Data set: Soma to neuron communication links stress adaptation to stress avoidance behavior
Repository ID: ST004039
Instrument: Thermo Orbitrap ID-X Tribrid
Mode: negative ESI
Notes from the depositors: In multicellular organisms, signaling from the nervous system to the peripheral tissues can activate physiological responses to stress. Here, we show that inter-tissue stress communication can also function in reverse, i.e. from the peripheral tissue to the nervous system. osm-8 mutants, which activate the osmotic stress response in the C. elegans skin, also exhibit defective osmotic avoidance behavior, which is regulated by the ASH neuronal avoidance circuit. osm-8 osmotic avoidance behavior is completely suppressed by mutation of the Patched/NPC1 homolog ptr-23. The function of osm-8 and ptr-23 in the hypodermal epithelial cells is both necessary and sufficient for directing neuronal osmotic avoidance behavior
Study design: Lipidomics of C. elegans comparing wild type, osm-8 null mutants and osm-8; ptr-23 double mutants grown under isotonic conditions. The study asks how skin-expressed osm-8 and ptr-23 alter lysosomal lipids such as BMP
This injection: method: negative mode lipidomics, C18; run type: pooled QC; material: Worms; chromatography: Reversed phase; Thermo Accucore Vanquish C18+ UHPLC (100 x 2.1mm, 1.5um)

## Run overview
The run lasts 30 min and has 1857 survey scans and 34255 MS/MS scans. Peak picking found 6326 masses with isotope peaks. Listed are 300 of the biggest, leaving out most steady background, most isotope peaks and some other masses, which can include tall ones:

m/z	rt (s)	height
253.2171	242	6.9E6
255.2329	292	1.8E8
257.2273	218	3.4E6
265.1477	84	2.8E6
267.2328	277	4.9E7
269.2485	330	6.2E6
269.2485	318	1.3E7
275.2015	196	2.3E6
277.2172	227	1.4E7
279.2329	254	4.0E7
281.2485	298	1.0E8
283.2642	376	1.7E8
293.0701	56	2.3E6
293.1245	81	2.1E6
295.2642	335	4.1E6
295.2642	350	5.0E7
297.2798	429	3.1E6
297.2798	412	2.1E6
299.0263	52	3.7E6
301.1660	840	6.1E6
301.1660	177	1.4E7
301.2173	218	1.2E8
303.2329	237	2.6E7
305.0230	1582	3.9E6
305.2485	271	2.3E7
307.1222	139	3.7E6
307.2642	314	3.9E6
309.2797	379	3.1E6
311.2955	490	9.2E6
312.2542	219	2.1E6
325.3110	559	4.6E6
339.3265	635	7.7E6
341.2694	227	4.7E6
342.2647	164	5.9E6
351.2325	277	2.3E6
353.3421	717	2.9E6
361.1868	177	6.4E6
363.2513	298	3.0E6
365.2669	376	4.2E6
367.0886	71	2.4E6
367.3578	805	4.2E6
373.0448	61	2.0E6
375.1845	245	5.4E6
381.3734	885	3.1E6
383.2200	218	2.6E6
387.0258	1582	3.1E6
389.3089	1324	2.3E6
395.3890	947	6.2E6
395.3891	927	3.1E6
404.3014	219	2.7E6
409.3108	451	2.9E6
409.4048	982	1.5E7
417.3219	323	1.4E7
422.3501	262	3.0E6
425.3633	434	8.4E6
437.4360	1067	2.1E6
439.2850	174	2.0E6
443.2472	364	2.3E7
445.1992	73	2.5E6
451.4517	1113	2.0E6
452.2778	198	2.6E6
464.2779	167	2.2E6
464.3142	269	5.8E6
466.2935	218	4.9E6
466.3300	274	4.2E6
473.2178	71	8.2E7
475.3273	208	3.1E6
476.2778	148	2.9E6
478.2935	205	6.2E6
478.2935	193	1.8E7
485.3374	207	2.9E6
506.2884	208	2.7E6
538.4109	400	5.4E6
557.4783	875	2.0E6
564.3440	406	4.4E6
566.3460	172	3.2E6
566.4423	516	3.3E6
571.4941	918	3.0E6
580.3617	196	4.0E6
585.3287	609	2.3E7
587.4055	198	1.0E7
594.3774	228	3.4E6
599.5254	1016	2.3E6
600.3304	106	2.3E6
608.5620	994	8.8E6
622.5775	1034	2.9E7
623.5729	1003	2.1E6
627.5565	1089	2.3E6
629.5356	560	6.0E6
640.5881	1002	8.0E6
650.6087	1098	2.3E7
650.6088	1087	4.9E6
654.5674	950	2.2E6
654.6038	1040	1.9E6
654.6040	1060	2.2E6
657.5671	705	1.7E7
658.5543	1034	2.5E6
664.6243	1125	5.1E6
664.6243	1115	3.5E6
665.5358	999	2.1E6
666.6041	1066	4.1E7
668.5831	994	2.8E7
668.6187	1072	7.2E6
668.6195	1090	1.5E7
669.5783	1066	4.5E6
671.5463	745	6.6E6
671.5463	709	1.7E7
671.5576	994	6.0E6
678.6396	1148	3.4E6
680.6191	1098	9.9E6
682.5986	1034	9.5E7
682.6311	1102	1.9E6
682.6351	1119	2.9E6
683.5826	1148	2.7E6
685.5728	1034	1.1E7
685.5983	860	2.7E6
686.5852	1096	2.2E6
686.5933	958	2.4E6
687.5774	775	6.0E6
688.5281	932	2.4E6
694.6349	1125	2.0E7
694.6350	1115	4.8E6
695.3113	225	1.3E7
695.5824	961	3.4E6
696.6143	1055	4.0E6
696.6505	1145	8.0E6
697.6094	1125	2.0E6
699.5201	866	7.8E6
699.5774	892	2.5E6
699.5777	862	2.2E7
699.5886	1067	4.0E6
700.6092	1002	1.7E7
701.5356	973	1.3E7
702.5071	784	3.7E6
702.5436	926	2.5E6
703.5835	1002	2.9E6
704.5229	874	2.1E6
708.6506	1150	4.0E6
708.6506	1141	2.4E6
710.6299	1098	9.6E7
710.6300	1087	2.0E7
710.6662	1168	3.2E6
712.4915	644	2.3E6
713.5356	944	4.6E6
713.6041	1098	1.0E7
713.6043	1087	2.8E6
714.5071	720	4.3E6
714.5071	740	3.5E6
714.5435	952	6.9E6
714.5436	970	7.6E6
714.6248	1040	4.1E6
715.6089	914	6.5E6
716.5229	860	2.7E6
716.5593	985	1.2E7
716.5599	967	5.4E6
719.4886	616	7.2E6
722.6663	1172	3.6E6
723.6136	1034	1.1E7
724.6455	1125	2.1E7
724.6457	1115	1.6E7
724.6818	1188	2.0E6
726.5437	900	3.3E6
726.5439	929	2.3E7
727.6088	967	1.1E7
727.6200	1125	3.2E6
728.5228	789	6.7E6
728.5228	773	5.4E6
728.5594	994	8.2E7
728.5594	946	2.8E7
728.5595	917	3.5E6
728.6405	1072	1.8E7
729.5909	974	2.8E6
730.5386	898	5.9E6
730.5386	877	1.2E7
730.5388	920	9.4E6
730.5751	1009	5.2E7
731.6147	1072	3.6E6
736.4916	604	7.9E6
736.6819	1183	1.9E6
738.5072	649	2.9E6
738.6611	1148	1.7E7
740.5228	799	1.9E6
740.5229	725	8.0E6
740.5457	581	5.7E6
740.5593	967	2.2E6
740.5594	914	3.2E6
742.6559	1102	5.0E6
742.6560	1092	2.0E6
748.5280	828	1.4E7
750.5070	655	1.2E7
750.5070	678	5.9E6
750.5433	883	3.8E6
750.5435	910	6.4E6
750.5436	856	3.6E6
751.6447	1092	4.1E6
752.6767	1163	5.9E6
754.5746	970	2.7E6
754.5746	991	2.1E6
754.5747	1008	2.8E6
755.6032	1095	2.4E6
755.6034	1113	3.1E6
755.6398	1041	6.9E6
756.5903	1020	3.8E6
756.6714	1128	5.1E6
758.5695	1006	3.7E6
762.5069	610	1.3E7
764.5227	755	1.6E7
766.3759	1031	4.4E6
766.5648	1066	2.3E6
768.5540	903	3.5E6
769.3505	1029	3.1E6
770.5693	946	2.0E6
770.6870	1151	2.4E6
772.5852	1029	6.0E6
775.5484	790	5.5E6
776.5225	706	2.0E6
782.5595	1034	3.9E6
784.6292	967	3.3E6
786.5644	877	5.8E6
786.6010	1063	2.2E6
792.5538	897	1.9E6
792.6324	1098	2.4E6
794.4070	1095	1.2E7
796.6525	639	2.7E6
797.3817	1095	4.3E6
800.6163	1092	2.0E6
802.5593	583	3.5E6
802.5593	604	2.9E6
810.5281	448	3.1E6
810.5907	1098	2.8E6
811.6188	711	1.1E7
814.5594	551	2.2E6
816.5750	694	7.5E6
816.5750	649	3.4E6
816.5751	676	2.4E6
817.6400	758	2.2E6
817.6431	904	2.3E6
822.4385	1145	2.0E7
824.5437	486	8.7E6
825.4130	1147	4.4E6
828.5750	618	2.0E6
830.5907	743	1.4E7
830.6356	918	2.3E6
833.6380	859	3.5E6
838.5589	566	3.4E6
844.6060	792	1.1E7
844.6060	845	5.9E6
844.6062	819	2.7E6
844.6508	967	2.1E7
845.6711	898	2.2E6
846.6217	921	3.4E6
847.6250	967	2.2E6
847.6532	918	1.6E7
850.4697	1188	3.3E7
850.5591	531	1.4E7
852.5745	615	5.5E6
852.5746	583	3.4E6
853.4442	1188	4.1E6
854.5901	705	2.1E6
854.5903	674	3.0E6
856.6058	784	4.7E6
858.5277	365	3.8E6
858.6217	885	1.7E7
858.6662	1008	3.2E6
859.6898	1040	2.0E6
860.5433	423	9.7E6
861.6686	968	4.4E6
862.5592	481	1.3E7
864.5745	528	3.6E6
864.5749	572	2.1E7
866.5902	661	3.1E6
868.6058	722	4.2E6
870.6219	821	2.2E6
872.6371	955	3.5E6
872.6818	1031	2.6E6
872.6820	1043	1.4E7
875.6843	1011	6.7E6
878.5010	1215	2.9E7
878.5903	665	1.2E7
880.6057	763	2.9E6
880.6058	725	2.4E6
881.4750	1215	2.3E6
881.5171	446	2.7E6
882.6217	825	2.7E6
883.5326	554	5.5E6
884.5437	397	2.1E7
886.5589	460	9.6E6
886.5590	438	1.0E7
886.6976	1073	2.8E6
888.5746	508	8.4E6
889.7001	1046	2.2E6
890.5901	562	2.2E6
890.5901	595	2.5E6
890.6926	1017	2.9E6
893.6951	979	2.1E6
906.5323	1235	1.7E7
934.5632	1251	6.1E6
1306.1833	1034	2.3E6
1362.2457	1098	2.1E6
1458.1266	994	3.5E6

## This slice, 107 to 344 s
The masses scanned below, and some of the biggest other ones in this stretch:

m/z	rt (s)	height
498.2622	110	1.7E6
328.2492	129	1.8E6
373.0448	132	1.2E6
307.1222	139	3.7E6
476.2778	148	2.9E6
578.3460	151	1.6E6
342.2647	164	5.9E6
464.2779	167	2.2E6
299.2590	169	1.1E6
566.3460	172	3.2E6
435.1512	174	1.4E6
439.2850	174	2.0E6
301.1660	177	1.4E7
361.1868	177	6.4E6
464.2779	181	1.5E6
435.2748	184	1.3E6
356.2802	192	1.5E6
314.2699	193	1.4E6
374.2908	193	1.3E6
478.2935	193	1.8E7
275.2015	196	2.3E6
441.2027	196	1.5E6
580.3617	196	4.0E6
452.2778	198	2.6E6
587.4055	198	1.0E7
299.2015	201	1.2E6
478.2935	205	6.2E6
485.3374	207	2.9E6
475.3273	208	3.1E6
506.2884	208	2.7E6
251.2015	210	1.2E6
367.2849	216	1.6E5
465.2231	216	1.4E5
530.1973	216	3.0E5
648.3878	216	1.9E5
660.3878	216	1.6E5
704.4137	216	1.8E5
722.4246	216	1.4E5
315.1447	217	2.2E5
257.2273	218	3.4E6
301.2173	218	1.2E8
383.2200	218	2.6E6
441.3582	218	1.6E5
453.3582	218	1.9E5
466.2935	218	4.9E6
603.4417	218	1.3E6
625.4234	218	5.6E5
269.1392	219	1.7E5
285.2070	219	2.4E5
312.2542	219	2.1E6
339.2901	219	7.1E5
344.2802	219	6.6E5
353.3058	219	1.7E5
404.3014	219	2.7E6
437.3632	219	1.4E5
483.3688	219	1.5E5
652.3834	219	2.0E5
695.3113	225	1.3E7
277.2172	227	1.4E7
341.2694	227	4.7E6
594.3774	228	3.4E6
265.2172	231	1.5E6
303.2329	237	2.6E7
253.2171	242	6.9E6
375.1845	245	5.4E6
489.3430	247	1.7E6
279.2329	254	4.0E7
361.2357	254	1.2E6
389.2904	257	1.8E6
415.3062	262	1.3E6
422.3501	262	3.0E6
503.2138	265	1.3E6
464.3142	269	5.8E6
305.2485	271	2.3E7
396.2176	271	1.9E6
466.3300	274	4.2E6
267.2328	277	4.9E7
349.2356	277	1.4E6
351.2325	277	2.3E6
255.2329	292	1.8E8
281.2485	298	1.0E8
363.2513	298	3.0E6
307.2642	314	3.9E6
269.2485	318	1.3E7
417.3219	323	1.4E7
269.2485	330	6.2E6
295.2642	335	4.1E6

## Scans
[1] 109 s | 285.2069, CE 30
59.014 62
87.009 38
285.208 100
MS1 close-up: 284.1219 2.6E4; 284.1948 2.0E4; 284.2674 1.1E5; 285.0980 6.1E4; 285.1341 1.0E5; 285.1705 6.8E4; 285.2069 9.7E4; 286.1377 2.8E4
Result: Ion formula C16H29O4-; adduct and structure open. (p = 0.99).
Fragment ions:
59.014 = C2H3O2-
87.009 = C3H3O3-
285.208 = precursor

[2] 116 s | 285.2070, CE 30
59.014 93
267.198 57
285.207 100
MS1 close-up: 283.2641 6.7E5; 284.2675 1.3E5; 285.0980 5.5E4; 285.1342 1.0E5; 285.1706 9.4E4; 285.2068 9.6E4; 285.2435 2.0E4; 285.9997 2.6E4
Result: Ion formula C16H29O4-; adduct and structure open. (p = 0.99).
Fragment ions:
59.014 = C2H3O2-
285.207 = precursor

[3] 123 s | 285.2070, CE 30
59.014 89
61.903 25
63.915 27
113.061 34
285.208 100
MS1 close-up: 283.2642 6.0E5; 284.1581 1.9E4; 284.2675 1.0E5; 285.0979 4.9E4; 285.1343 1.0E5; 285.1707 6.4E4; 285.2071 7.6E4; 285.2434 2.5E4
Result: Ion formula C16H29O4-; adduct and structure open. (p = 0.98).
Fragment ions:
59.014 = C2H3O2-
113.061 = C6H9O2-
285.208 = precursor

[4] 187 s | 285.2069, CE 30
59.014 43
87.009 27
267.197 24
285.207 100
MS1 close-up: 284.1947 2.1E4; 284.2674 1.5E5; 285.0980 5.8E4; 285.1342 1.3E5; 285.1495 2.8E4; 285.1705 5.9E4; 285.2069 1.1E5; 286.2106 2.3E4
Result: Ion formula C16H29O4-; adduct and structure open. (p = 1.00).
Fragment ions:
59.014 = C2H3O2-
87.009 = C3H3O3-
267.197 = C16H27O3- (H2O lost)
285.207 = precursor

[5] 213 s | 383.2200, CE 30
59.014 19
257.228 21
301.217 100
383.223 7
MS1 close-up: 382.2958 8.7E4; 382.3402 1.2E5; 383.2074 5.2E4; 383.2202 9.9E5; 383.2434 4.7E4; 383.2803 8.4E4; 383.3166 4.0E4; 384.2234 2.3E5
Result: Best ion formula, uncertain: C24H31O4-. (p = 0.71).
Fragment ions:
59.014 = C2H3O2-
301.217 = C20H29O2- (C4H2O2 lost)
383.223 = precursor

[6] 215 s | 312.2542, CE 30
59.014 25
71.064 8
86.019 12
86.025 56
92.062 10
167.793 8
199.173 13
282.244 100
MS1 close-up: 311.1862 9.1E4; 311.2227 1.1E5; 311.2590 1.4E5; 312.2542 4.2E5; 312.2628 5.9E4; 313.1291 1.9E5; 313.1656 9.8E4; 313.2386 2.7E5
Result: Ion formula C18H34NO3-; adduct and structure open. (p = 0.90).
Fragment ions:
59.014 = C2H3O2-
86.025 = C3H4NO2-
282.244 = C17H32NO2- (CH2O lost)

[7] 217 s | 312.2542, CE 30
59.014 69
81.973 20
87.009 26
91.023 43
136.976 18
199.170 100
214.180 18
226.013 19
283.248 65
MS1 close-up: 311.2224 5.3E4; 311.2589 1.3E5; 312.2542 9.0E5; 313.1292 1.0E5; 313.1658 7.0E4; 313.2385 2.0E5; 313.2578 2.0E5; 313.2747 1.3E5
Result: Best ion formula, uncertain: C18H34NO3-. This scan alone may not settle the call. (p = 0.89).
Fragment ions:
59.014 = C2H3O2-
87.009 = C3H3O3-
199.170 = C12H23O2-

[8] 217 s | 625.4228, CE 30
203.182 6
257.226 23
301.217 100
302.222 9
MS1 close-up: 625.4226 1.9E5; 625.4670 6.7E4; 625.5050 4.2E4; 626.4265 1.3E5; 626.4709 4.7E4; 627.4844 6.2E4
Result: Ion formula C40H58NaO4-; adduct and structure open. This ion alone may not settle the call. (p = 0.91).
Fragment ions:
301.217 = C20H29O2-

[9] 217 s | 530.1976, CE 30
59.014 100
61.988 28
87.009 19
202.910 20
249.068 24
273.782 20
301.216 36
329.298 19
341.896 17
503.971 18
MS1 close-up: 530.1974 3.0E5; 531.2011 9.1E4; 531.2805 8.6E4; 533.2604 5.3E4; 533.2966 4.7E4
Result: No confident match or formula.

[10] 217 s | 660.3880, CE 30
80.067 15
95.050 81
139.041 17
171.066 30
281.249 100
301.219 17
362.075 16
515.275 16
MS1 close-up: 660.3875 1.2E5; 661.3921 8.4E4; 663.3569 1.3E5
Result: Best ion formula, uncertain: C33H59NO10P-.
Fragment ions:
95.050 = C6H7O-
171.066 = C8H11O4-
281.249 = C18H33O2-

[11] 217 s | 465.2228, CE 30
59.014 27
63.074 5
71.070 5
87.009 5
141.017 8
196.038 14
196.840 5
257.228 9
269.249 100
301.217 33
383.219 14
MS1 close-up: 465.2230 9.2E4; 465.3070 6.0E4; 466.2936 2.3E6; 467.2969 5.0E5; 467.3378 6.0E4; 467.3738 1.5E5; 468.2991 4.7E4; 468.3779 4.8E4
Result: Formula candidates: C23H33N2O8-, score 0.19.

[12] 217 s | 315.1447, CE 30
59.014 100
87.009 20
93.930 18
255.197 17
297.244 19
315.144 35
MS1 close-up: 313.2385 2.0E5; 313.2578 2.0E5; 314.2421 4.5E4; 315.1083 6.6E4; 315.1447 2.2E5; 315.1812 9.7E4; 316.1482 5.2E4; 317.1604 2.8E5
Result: Best ion formula, uncertain: C15H23O7-. This scan alone may not settle the call. (p = 0.80).
Fragment ions:
59.014 = C2H3O2-
87.009 = C3H3O3-
315.144 = precursor

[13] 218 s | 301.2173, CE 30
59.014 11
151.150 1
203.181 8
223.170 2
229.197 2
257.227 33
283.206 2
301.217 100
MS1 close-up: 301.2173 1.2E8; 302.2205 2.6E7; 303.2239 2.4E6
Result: [M-H]- of FA 20:5, C20H30O2. (p = 0.91).
Fragment ions:
59.014 = C2H3O2-
151.150 = C11H19-
203.181 = C15H23- (C5H6O2 lost)
223.170 = C14H23O2- (C6H6 lost)
229.197 = C17H25- (C3H4O2 lost)
257.227 = C19H29- (CO2 lost)
283.206 = C20H27O- (H2O lost)
301.217 = precursor

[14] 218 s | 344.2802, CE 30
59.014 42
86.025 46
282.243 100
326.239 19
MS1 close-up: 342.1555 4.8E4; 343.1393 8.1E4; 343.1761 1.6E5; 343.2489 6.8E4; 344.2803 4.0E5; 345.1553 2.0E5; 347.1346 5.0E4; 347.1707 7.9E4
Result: Ion formula C19H38NO4-; adduct and structure open.

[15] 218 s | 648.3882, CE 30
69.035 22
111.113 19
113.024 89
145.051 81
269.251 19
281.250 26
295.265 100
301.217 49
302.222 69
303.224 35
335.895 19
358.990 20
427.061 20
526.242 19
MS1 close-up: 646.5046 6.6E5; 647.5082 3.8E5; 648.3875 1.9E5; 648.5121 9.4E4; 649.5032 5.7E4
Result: Tentatively the lipid PC 24:2;O2 (C32H60NO10P, [M-H]-). (p = 0.93).
Fragment ions:
69.035 = C4H5O-
113.024 = C5H5O3-
145.051 = C6H9O4-
295.265 = C19H35O2-
301.217 = C20H29O2-

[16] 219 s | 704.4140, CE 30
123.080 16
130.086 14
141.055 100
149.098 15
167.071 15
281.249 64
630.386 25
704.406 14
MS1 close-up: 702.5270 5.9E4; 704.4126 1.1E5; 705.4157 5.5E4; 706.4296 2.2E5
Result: Best ion formula, uncertain: C35H63NO11P-.
Fragment ions:
141.055 = C7H9O3-
167.071 = C9H11O3-
281.249 = C18H33O2-
704.406 = precursor

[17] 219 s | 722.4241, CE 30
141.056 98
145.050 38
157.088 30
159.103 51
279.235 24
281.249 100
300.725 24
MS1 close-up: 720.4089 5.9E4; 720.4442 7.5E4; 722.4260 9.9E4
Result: Best ion formula, uncertain: C35H65NO12P-. This ion alone may not settle the call. (p = 0.64).
Fragment ions:
141.056 = C7H9O3-
145.050 = C6H9O4-
157.088 = C8H13O3-
159.103 = C8H15O3-
281.249 = C18H33O2-

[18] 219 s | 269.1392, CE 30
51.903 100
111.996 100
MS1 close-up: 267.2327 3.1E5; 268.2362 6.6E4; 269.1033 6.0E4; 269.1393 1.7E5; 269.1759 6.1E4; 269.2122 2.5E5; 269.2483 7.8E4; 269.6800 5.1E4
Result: Best ion formula, uncertain: C14H21O5-. This scan alone may not settle the call. The spectrum may be mixed.

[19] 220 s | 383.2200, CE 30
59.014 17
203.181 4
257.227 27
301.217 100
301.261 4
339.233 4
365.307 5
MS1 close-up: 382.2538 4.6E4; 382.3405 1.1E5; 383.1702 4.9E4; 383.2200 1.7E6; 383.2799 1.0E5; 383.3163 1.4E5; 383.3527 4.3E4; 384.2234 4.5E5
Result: Elutes with scan 13, and the two masses fit one molecule, C20H30O2, as [M-H]- there and [M-H+CH3COONa]- here. From this scan alone: Best ion formula, uncertain: C24H31O4-. (p = 0.71).
Fragment ions:
59.014 = C2H3O2-
203.181 = C15H23-
301.217 = C20H29O2- (C4H2O2 lost)
339.233 = C23H31O2- (CO2 lost)

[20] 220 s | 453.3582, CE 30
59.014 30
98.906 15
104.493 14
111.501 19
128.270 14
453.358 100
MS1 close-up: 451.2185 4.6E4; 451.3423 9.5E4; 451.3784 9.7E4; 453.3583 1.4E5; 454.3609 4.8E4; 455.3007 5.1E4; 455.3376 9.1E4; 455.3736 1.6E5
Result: Best ion formula, uncertain: C27H49O5-. This scan alone may not settle the call.

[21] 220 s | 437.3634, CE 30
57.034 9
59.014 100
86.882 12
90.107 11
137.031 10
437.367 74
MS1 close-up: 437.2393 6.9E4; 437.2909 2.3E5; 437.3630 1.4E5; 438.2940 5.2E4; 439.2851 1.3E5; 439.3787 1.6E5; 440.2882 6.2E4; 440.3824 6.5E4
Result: Formula candidates: C27H49O4-, score 0.68. If right, neutral C27H50O4, [M-H]-. Under C27H49O4-: assigned ions: 59.014 C2H3O2-, 57.034 C3H5O-. The spectrum may be mixed.

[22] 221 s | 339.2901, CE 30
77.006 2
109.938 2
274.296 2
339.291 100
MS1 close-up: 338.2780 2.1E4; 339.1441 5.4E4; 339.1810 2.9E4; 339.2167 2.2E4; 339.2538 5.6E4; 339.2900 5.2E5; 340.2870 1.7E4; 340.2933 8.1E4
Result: Best ion formula, uncertain: C21H39O3-.

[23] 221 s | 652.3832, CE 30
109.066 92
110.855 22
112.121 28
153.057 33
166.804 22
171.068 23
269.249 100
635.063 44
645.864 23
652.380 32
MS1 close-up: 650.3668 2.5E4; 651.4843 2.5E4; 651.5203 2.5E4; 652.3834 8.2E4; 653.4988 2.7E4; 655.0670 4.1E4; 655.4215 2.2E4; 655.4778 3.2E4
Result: Best ion formula, uncertain: C31H59NO11P-. This ion alone may not settle the call. (p = 0.82).
Fragment ions:
109.066 = C7H9O-
153.057 = C8H9O3-
269.249 = C17H33O2-
652.380 = precursor

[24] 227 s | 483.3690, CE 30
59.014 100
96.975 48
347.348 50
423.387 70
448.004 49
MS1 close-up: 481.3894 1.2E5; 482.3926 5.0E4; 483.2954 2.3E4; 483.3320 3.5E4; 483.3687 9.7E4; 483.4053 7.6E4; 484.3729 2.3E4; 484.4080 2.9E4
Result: Best ion formula, uncertain: C28H51O6-. This ion alone may not settle the call. The spectrum may be mixed.

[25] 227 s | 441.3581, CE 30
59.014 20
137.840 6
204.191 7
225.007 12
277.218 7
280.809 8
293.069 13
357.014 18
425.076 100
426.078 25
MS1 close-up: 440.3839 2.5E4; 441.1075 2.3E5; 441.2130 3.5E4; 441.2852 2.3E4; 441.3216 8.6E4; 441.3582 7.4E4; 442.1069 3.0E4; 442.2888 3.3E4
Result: Best ion formula, uncertain: C26H49O5-. This ion alone may not settle the call. Much of the strong signal is not assigned to this ion. The spectrum may be mixed.

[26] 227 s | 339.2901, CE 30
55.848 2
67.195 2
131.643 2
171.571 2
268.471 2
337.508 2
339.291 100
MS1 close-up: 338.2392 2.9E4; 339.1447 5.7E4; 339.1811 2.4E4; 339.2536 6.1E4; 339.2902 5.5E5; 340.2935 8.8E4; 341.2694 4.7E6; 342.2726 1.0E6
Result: Best ion formula, uncertain: C21H39O3-. This scan alone may not settle the call.

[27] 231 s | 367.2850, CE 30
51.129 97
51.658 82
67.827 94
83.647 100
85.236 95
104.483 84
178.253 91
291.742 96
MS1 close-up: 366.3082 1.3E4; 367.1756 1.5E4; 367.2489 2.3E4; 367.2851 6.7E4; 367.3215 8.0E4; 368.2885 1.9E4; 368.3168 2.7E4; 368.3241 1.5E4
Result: Best ion formula, uncertain: C22H39O4-. This scan alone may not settle the call. The spectrum may be mixed.

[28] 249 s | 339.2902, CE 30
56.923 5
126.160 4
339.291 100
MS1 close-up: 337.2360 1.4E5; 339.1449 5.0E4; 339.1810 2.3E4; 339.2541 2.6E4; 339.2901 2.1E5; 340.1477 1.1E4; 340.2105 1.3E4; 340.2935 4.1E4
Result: Best ion formula, uncertain: C21H39O3-. This scan alone may not settle the call.

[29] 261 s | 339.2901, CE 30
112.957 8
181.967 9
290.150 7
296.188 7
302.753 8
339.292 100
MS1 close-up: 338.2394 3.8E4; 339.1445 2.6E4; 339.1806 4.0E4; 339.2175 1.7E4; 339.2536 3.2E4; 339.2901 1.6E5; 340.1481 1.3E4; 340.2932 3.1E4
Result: Best ion formula, uncertain: C21H39O3-.

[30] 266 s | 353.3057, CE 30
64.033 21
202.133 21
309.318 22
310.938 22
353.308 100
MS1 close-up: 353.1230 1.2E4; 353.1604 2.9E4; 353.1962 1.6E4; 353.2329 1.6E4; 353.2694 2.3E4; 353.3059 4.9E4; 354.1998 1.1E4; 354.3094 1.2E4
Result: Best ion formula, uncertain: C22H41O3-. The spectrum may be mixed.

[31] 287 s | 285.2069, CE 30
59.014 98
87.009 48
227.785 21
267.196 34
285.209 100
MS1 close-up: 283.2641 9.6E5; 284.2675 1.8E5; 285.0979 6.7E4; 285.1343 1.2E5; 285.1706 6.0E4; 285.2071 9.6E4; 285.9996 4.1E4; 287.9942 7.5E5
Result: Ion formula C16H29O4-; adduct and structure open. (p = 1.00).
Fragment ions:
59.014 = C2H3O2-
87.009 = C3H3O3-
267.196 = C16H27O3- (H2O lost)
285.209 = precursor

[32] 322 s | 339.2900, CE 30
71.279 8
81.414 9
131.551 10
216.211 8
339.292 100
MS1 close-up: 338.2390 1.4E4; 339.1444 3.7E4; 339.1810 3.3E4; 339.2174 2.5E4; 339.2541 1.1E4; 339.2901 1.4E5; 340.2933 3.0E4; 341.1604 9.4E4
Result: Best ion formula, uncertain: C21H39O3-. This scan alone may not settle the call.

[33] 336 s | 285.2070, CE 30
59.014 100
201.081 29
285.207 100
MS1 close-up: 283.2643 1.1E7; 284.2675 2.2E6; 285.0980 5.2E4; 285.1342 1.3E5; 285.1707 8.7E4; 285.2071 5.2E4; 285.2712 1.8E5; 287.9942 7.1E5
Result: Ion formula C16H29O4-; adduct and structure open. This scan alone may not settle the call. (p = 0.96) The spectrum may be mixed.
Fragment ions:
59.014 = C2H3O2-
285.207 = precursor

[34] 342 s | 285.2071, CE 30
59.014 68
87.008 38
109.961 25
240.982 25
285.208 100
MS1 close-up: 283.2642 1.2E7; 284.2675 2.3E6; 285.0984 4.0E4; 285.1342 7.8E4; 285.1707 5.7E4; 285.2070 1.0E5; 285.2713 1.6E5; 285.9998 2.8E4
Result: Ion formula C16H29O4-; adduct and structure open. (p = 0.95).
Fragment ions:
59.014 = C2H3O2-
87.008 = C3H3O3-
285.208 = precursor

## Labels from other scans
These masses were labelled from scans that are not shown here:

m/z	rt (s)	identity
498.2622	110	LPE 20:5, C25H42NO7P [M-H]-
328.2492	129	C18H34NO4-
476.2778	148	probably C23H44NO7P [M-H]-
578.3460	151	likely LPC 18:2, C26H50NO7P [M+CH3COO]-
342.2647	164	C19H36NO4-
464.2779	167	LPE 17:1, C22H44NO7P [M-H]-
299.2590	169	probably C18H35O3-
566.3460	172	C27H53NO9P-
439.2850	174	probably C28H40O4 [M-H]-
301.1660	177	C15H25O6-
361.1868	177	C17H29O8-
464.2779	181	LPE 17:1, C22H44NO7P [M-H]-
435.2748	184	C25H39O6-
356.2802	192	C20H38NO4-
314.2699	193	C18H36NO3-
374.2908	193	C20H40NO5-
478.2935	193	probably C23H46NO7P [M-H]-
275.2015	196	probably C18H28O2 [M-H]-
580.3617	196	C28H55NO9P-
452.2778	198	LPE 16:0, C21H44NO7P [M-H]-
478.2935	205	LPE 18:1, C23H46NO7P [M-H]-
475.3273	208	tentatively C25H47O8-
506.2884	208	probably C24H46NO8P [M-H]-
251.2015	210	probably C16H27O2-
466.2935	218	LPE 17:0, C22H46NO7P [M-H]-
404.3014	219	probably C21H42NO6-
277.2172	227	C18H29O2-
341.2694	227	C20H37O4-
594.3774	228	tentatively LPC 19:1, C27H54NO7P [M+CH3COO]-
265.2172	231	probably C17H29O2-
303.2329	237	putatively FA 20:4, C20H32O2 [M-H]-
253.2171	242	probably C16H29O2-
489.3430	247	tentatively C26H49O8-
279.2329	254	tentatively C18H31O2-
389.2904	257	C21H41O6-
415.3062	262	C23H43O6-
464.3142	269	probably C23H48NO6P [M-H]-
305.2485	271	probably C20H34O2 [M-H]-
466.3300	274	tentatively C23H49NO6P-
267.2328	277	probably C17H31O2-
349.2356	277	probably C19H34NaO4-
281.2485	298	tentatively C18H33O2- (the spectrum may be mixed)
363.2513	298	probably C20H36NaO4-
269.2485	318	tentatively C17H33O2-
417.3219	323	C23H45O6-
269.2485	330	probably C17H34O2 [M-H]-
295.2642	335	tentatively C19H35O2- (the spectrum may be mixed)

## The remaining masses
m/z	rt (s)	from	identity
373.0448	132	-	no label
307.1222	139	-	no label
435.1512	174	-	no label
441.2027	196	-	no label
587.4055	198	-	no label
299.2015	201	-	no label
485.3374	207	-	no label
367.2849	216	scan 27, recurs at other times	tentatively C22H39O4- (the spectrum may be mixed) (perhaps background, or a peak's tail)
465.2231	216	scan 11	no label
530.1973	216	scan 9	no label
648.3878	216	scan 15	tentatively PC 24:2;O2, C32H60NO10P [M-H]-
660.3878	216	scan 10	tentatively C33H59NO10P-
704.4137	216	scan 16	tentatively C35H63NO11P-
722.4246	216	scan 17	tentatively C35H65NO12P-
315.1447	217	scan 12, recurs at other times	tentatively C15H23O7- (perhaps background, or a peak's tail)
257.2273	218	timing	probably an in-source fragment of the molecule that gives 301.2173 (FA 20:5)
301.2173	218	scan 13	FA 20:5, C20H30O2 [M-H]-
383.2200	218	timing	probably [M-H+CH3COONa]- of the molecule that gives 301.2173 (FA 20:5)
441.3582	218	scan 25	tentatively C26H49O5- (the spectrum may be mixed)
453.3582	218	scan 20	tentatively C27H49O5-
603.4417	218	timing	probably [2M-H]- of the molecule that gives 301.2173 (FA 20:5)
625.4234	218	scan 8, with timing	probably [2M+Na-2H]- of the molecule that gives 301.2173 (FA 20:5)
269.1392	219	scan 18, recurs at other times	tentatively C14H21O5- (the spectrum may be mixed) (perhaps background, or a peak's tail)
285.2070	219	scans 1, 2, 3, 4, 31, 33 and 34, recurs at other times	C16H29O4- (perhaps background, or a peak's tail)
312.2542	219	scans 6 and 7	C18H34NO3-
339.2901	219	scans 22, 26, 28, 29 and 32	tentatively C21H39O3-
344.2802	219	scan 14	probably C19H38NO4-
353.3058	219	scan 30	tentatively C22H41O3- (the spectrum may be mixed)
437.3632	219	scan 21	no label
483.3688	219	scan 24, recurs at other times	tentatively C28H51O6- (the spectrum may be mixed) (perhaps background, or a peak's tail)
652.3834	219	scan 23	tentatively C31H59NO11P-
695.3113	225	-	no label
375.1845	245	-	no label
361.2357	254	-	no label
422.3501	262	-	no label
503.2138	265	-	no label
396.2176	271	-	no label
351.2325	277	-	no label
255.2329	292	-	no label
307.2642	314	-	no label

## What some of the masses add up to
- At 218 s, 5 masses probably come from one molecule, FA 20:5 (C20H30O2): 301.2173 [M-H]-, 383.2200 [M-H+CH3COONa]-, 603.4417 [2M-H]-, 625.4234 [2M+Na-2H]- and 257.2273 fragment.